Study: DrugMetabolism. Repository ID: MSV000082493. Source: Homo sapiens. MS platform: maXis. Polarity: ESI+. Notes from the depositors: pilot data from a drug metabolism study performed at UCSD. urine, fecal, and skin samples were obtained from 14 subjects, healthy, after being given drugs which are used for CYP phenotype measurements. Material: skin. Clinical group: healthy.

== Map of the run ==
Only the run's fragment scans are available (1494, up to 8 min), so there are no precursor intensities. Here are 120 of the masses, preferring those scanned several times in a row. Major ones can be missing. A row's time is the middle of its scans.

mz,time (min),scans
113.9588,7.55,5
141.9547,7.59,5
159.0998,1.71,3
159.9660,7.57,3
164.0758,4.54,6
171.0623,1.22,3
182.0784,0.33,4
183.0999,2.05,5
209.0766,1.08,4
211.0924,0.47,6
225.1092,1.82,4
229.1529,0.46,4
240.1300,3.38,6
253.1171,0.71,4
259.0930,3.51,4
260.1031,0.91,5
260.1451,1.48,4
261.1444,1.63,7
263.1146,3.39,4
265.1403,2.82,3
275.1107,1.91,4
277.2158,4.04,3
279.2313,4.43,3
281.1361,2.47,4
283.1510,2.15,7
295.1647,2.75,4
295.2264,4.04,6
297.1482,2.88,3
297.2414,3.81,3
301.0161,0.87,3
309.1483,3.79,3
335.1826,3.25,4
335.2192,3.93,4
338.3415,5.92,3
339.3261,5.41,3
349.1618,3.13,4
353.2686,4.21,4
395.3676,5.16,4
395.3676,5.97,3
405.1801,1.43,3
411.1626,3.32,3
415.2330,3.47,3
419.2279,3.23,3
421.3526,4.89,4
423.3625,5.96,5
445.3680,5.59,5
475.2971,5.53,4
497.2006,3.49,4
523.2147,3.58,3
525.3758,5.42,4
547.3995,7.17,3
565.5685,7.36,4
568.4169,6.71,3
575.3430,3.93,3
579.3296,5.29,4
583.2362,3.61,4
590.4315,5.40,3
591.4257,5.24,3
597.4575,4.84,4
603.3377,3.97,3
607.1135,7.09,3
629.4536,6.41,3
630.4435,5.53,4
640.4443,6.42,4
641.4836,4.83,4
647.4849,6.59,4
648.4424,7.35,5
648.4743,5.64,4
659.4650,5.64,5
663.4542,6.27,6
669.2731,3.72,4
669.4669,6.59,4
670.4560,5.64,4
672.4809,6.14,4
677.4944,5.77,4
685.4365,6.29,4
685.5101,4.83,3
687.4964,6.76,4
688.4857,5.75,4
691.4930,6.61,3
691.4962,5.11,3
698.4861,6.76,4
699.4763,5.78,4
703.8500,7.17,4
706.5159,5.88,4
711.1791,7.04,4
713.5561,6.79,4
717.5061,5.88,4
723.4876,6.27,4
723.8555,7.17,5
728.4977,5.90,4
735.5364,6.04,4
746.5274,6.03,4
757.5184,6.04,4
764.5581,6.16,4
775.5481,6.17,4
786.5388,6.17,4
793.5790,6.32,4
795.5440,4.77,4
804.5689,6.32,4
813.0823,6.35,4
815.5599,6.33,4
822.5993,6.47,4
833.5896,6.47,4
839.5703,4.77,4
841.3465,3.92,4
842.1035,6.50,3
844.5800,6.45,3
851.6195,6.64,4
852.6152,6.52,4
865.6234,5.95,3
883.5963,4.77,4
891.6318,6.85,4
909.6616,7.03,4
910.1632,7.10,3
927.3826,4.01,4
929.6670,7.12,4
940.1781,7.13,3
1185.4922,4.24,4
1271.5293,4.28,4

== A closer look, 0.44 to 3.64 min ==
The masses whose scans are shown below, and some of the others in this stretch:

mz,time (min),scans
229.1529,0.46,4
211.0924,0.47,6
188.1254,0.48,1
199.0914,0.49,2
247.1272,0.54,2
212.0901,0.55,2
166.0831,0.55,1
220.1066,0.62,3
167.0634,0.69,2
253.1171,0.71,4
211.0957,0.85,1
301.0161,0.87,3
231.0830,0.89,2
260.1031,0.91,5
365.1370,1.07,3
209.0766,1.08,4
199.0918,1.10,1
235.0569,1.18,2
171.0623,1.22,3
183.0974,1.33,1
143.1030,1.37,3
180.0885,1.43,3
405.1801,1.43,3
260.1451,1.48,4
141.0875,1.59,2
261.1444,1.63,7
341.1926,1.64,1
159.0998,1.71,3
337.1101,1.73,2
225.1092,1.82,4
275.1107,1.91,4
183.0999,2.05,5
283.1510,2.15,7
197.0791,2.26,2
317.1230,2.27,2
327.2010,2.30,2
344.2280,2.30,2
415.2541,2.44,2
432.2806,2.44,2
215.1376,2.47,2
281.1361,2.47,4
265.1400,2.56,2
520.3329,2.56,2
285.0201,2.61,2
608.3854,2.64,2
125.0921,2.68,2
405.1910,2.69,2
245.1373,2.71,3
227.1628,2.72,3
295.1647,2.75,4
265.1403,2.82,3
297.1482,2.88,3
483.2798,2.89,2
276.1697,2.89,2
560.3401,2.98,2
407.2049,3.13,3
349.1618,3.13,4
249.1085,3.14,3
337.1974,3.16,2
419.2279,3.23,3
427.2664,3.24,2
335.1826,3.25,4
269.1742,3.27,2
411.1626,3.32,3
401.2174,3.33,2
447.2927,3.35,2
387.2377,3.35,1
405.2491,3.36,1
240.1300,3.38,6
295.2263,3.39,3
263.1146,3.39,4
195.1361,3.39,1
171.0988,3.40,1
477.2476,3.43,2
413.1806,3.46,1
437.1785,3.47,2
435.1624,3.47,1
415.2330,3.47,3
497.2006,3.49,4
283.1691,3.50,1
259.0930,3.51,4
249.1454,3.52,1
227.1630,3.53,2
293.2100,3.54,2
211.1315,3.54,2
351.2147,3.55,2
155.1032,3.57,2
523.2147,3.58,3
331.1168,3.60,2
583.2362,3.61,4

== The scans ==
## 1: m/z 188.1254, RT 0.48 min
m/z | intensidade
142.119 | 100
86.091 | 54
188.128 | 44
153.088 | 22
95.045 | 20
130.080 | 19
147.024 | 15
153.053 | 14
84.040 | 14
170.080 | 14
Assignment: Mass differences fit H2O + NH3 to 153.088, CH2O2 to 142.119. No formula scored well. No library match.

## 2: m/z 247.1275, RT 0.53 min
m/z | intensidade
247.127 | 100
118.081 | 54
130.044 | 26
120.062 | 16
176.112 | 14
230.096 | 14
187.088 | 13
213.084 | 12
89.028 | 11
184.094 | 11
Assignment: Best ion formula, uncertain: C10H19N2O5+. This scan alone may not settle the call. Some main peaks are unassigned, so the spectrum may be mixed.

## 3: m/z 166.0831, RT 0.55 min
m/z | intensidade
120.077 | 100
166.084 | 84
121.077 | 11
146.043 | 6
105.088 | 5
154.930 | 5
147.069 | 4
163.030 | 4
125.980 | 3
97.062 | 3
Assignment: Best ion formula, uncertain: C7H13NNaO2+. Another ion of the same compound would help confirm this. Confidence 0.53.
Peak formulas, by exact mass: 166.084 C7H13NNaO2+ precursor | 120.077 C6H11NNa+ (CH2O2 lost)

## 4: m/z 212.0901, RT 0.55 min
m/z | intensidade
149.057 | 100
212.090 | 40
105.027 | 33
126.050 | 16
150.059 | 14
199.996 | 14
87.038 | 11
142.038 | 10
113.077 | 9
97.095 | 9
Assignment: Likely formula C10H10O4 ([M+NH4]+, ion C10H14NO4+). Some main peaks are unassigned, so the spectrum may be mixed.

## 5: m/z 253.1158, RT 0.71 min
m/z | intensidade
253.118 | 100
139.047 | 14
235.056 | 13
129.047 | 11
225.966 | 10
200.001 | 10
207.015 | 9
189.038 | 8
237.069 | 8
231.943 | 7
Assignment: Best ion formula, uncertain: C12H17N2O4+. This scan alone may not settle the call.

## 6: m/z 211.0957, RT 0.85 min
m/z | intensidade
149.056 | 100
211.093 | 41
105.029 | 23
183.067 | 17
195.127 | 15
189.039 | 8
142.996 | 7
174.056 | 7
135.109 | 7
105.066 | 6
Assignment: Best ion formula, uncertain: C11H15O4+. Some main peaks are unassigned, so the spectrum may be mixed.

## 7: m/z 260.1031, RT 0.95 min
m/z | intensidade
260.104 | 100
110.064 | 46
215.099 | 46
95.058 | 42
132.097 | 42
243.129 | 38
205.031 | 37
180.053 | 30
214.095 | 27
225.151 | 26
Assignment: Best ion formula, uncertain: C13H14N3O3+. This scan alone may not settle the call. Some main peaks are unassigned, so the spectrum may be mixed.

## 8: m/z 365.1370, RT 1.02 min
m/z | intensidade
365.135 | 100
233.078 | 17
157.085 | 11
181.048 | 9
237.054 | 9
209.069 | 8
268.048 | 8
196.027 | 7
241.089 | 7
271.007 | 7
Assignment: The ion is C20H22NaO5+. Another ion of the same compound would help confirm this.

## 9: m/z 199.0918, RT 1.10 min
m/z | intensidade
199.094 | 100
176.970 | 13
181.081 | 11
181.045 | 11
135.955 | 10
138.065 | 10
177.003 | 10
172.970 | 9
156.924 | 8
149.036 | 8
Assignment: The ion is C8H16NaO4+. Another ion of the same compound would help confirm this.

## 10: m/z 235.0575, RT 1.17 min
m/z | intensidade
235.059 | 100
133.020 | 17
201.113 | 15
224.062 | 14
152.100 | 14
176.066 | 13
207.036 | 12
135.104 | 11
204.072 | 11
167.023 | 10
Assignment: The ion is C10H12NaO5+. Another ion of the same compound would help confirm this.

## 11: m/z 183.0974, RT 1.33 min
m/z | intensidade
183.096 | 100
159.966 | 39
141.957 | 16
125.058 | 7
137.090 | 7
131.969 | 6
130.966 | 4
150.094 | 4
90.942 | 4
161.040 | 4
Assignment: Likely inorganic or metal-containing ion. This scan alone may not settle the call. Confidence 0.75.

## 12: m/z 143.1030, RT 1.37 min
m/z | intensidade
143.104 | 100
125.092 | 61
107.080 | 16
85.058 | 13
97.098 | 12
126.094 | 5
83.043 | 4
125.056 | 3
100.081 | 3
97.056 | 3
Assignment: Best ion formula, uncertain: C6H16NaO2+. Another ion of the same compound would help confirm this. Confidence 0.56.
Peak formulas, by exact mass: 143.104 C6H16NaO2+ precursor | 125.092 C6H14NaO+ (H2O lost)

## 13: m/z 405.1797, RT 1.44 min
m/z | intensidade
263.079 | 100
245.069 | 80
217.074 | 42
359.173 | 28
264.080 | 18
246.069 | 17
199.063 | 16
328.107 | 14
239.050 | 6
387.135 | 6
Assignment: Best ion formula, uncertain: C24H25N2O4+. This scan alone may not settle the call. Confidence 0.76.
Peak formulas, by exact mass: 359.173 C23H23N2O2+ (CH2O2 lost) | 263.079 C16H11N2O2+ (C8H14O2 lost) | 245.069 C16H9N2O+ (C8H16O3 lost) | 217.074 C15H9N2+ (C9H16O4 lost)

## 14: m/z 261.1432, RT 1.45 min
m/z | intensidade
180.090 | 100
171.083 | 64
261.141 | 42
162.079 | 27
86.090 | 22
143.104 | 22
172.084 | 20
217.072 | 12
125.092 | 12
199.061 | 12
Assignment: [M+H]+ of C11H20N2O5; a weak lead is gamma-Glutamylleucine, CC(C)CC(NC(=O)CCC(N)C(=O)O)C(=O)O or something close to it.

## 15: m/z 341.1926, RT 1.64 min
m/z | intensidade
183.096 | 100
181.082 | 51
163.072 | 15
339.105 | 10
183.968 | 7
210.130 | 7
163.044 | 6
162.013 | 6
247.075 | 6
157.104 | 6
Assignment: Best ion formula, uncertain: C16H30NaO6+. Some main peaks are unassigned, so the spectrum may be mixed.

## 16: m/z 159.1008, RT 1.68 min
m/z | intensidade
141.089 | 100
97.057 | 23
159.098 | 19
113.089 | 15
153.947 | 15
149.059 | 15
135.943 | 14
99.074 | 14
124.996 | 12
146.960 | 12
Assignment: Best ion formula, uncertain: C8H15O3+. Some main peaks are unassigned, so the spectrum may be mixed.

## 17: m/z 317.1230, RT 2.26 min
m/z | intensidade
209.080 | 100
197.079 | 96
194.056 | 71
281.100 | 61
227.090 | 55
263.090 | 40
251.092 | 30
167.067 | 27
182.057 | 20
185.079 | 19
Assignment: Likely formula C14H20O8 ([M+H]+, ion C14H21O8+). Confidence 0.99.
Peak formulas, by exact mass: 281.100 C14H17O6+ (2 H2O lost) | 263.090 C14H15O5+ (3 H2O lost) | 251.092 C13H15O5+ | 227.090 C11H15O5+ (C3H6O3 lost) | 209.080 C11H13O4+ (C3H8O4 lost) | 197.079 C10H13O4+ (C4H8O4 lost) | 185.079 C9H13O4+ (C5H8O4 lost)

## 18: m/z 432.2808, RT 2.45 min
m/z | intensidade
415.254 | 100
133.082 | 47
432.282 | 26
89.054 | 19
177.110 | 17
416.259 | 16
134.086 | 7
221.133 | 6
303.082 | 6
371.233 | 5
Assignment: The ion is C18H42NO10+. Another ion of the same compound would help confirm this. Confidence 0.93.
Peak formulas, by exact mass: 432.282 C18H42NO10+ precursor | 415.254 C18H39O10+ (NH3 lost) | 221.133 C17H17+ | 177.110 C8H17O4+

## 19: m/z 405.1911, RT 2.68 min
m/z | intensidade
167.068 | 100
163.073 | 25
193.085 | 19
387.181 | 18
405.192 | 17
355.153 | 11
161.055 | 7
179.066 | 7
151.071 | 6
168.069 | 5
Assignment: The ion is C22H29O7+. Confidence 1.00.
Peak formulas, by exact mass: 405.192 C22H29O7+ precursor | 387.181 C22H27O6+ (H2O lost) | 355.153 C21H23O5+ | 193.085 C11H13O3+ | 167.068 C9H11O3+

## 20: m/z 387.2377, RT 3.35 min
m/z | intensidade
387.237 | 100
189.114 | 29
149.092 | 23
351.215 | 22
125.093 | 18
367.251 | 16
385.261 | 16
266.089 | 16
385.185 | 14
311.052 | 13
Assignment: The ion is C20H35O7+. Another ion of the same compound would help confirm this.

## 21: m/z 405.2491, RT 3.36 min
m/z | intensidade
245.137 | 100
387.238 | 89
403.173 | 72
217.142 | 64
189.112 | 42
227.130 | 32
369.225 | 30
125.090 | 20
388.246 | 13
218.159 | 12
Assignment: Best ion formula, uncertain: C20H37O8+.
Peak formulas, by exact mass: 387.238 C20H35O7+ (H2O lost) | 369.225 C20H33O6+ (2 H2O lost) | 245.137 C12H21O5+ (C8H16O3 lost) | 217.142 C11H21O4+ (C9H16O4 lost) | 189.112 C9H17O4+

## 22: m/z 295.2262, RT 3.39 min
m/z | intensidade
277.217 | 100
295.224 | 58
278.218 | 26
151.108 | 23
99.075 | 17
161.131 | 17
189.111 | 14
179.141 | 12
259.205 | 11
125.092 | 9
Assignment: The ion is C18H31O3+. This scan alone may not settle the call. Confidence 0.97.
Peak formulas, by exact mass: 295.224 C18H31O3+ precursor | 277.217 C18H29O2+ (H2O lost) | 259.205 C18H27O+ (2 H2O lost) | 179.141 C12H19O+ (C6H12O2 lost) | 161.131 C12H17+ (C6H14O3 lost)

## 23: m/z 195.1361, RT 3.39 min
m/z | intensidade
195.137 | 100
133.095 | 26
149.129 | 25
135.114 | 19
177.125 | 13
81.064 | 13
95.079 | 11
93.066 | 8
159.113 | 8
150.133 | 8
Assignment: The ion is C12H19O2+.

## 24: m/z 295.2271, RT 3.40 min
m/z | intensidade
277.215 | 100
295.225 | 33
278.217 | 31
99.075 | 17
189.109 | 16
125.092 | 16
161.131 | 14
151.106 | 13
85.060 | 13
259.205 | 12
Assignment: The ion is C18H31O3+. Confidence 1.00.
Ranked candidates for C18H30O3 [M+H]+: 6% 8-(5-hexylfuran-2-yl)octanoic acid, CCCCCCc1ccc(CCCCCCCC(=O)O)o1 | 94% none of these
Peak formulas, by exact mass: 295.225 C18H31O3+ precursor | 277.215 C18H29O2+ (H2O lost) | 259.205 C18H27O+ (2 H2O lost) | 161.131 C12H17+ (C6H14O3 lost)

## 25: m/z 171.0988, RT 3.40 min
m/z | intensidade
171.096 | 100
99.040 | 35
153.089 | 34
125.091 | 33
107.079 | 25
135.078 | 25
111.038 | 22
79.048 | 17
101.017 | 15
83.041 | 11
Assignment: Mass differences fit 2 H2O to 135.078. No formula scored well. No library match.

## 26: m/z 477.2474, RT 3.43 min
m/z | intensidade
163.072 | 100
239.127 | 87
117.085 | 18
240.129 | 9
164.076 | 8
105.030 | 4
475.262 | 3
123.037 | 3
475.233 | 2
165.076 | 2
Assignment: Best ion formula, uncertain: C26H37O8+. This scan alone may not settle the call. Some main peaks are unassigned, so the spectrum may be mixed.

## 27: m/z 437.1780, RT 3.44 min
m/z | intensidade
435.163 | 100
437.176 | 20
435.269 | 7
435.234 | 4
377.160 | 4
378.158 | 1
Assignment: Likely formula C20H30O9 ([M+Na]+, ion C20H30NaO9+).

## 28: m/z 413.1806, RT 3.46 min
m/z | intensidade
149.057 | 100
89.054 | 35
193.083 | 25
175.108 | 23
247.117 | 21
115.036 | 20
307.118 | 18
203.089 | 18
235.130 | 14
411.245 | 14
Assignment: Best ion formula, uncertain: C20H29O9+. This scan alone may not settle the call. Some main peaks are unassigned, so the spectrum may be mixed.

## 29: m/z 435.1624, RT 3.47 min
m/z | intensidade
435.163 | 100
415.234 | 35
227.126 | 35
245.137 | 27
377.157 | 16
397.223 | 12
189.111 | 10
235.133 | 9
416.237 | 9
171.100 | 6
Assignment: Best ion formula, uncertain: C20H28NaO9+. This scan alone may not settle the call. Confidence 0.76.
Peak formulas, by exact mass: 435.163 C20H28NaO9+ precursor | 235.133 C14H19O3+ | 189.111 C9H17O4+

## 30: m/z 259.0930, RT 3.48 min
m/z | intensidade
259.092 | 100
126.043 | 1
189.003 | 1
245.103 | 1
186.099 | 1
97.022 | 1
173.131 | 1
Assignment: Best ion formula, uncertain: C13H16NaO4+. This scan alone may not settle the call.

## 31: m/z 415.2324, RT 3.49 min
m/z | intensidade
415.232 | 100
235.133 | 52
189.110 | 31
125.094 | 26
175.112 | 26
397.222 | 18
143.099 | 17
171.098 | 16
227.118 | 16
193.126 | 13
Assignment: The ion is C21H35O8+. This scan alone may not settle the call.

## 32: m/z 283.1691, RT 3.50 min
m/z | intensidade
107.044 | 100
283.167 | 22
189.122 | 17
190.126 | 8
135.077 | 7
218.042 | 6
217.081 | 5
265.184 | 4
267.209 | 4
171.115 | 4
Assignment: Best ion formula, uncertain: C19H23O2+. This scan alone may not settle the call. Some main peaks are unassigned, so the spectrum may be mixed.

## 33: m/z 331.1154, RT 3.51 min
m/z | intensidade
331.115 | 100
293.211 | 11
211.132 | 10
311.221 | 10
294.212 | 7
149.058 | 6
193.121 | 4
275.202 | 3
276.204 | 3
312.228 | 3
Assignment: Best ion formula, uncertain: C16H20NaO6+. This scan alone may not settle the call.

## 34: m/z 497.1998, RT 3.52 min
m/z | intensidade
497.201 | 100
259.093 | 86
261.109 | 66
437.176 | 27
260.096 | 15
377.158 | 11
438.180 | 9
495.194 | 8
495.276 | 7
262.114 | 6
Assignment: Best ion formula, uncertain: C22H34NaO11+. This scan alone may not settle the call. Confidence 0.71.
Peak formulas, by exact mass: 497.201 C22H34NaO11+ precursor | 437.176 C20H30NaO9+ (C2H4O2 lost)

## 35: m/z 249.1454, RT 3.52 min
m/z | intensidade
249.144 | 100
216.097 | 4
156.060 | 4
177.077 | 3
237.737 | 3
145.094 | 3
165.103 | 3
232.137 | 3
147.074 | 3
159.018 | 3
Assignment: The ion is C13H22NaO3+. Another ion of the same compound would help confirm this.

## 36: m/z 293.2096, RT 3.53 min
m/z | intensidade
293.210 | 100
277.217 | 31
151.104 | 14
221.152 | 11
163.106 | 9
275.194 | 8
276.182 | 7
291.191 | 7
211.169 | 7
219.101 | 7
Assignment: Best ion formula, uncertain: C18H29O3+. This scan alone may not settle the call.

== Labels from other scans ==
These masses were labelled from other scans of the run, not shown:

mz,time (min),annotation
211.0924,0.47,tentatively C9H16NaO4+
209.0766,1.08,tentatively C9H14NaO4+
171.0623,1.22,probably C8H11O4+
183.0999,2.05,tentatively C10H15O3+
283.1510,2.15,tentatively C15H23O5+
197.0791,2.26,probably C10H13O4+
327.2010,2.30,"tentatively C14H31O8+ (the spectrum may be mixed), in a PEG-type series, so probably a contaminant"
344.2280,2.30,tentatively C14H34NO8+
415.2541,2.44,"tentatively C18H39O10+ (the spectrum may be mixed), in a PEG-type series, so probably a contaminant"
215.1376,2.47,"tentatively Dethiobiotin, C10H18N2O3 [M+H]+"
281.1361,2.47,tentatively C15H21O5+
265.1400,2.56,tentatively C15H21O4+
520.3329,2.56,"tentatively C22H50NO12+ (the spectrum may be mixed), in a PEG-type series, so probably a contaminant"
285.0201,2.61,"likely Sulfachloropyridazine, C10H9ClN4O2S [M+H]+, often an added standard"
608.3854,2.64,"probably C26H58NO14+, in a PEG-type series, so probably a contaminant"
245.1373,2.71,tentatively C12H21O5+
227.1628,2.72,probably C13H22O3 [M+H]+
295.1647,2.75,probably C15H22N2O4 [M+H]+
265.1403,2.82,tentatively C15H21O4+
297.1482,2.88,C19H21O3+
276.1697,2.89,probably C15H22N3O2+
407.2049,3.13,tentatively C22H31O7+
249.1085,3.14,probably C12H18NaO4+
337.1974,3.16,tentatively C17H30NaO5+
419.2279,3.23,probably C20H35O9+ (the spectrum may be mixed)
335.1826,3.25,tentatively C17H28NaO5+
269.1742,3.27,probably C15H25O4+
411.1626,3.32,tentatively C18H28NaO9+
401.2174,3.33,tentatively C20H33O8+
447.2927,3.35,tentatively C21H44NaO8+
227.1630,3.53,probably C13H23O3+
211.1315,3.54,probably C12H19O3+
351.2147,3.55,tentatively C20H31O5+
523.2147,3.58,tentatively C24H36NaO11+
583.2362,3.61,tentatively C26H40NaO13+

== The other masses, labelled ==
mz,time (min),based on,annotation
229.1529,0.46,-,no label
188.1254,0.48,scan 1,no label
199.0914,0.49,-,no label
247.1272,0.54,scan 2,tentatively C10H19N2O5+ (the spectrum may be mixed)
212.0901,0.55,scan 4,probably C10H10O4 [M+NH4]+ (the spectrum may be mixed)
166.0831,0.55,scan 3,tentatively C7H13NNaO2+
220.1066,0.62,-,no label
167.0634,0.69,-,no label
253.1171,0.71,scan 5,tentatively C12H17N2O4+
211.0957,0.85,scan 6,tentatively C11H15O4+ (the spectrum may be mixed)
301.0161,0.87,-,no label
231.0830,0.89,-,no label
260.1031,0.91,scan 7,tentatively C13H14N3O3+ (the spectrum may be mixed)
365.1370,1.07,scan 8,probably C20H22NaO5+
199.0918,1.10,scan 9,probably C8H16NaO4+
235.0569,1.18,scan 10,probably C10H12NaO5+
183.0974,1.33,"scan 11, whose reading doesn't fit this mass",no label
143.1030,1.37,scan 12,tentatively C6H16NaO2+
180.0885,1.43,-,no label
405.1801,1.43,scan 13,tentatively C24H25N2O4+
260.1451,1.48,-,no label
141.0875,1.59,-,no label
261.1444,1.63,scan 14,"tentatively gamma-Glutamylleucine or an isomer, C11H20N2O5 [M+H]+"
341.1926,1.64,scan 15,tentatively C16H30NaO6+ (the spectrum may be mixed)
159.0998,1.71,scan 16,tentatively C8H15O3+ (the spectrum may be mixed)
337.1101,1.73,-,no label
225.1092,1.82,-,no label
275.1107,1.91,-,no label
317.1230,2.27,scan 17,probably C14H20O8 [M+H]+
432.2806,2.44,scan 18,probably C18H42NO10+
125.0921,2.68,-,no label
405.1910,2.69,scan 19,C22H29O7+
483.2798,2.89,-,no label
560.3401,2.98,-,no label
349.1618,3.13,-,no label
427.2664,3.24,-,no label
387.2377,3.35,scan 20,probably C20H35O7+
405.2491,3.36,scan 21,tentatively C20H37O8+
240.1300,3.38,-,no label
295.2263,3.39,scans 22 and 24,probably C18H31O3+
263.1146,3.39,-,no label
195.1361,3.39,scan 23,probably C12H19O2+
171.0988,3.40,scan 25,no label
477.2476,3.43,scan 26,tentatively C26H37O8+ (the spectrum may be mixed)
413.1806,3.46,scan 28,tentatively C20H29O9+ (the spectrum may be mixed)
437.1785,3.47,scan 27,probably C20H30O9 [M+Na]+
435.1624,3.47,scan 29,tentatively C20H28NaO9+
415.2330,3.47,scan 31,probably C21H35O8+
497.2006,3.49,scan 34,tentatively C22H34NaO11+
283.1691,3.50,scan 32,tentatively C19H23O2+ (the spectrum may be mixed)
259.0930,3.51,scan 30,tentatively C13H16NaO4+
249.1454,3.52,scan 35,probably C13H22NaO3+
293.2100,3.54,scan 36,tentatively C18H29O3+
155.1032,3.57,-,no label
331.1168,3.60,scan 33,tentatively C16H20NaO6+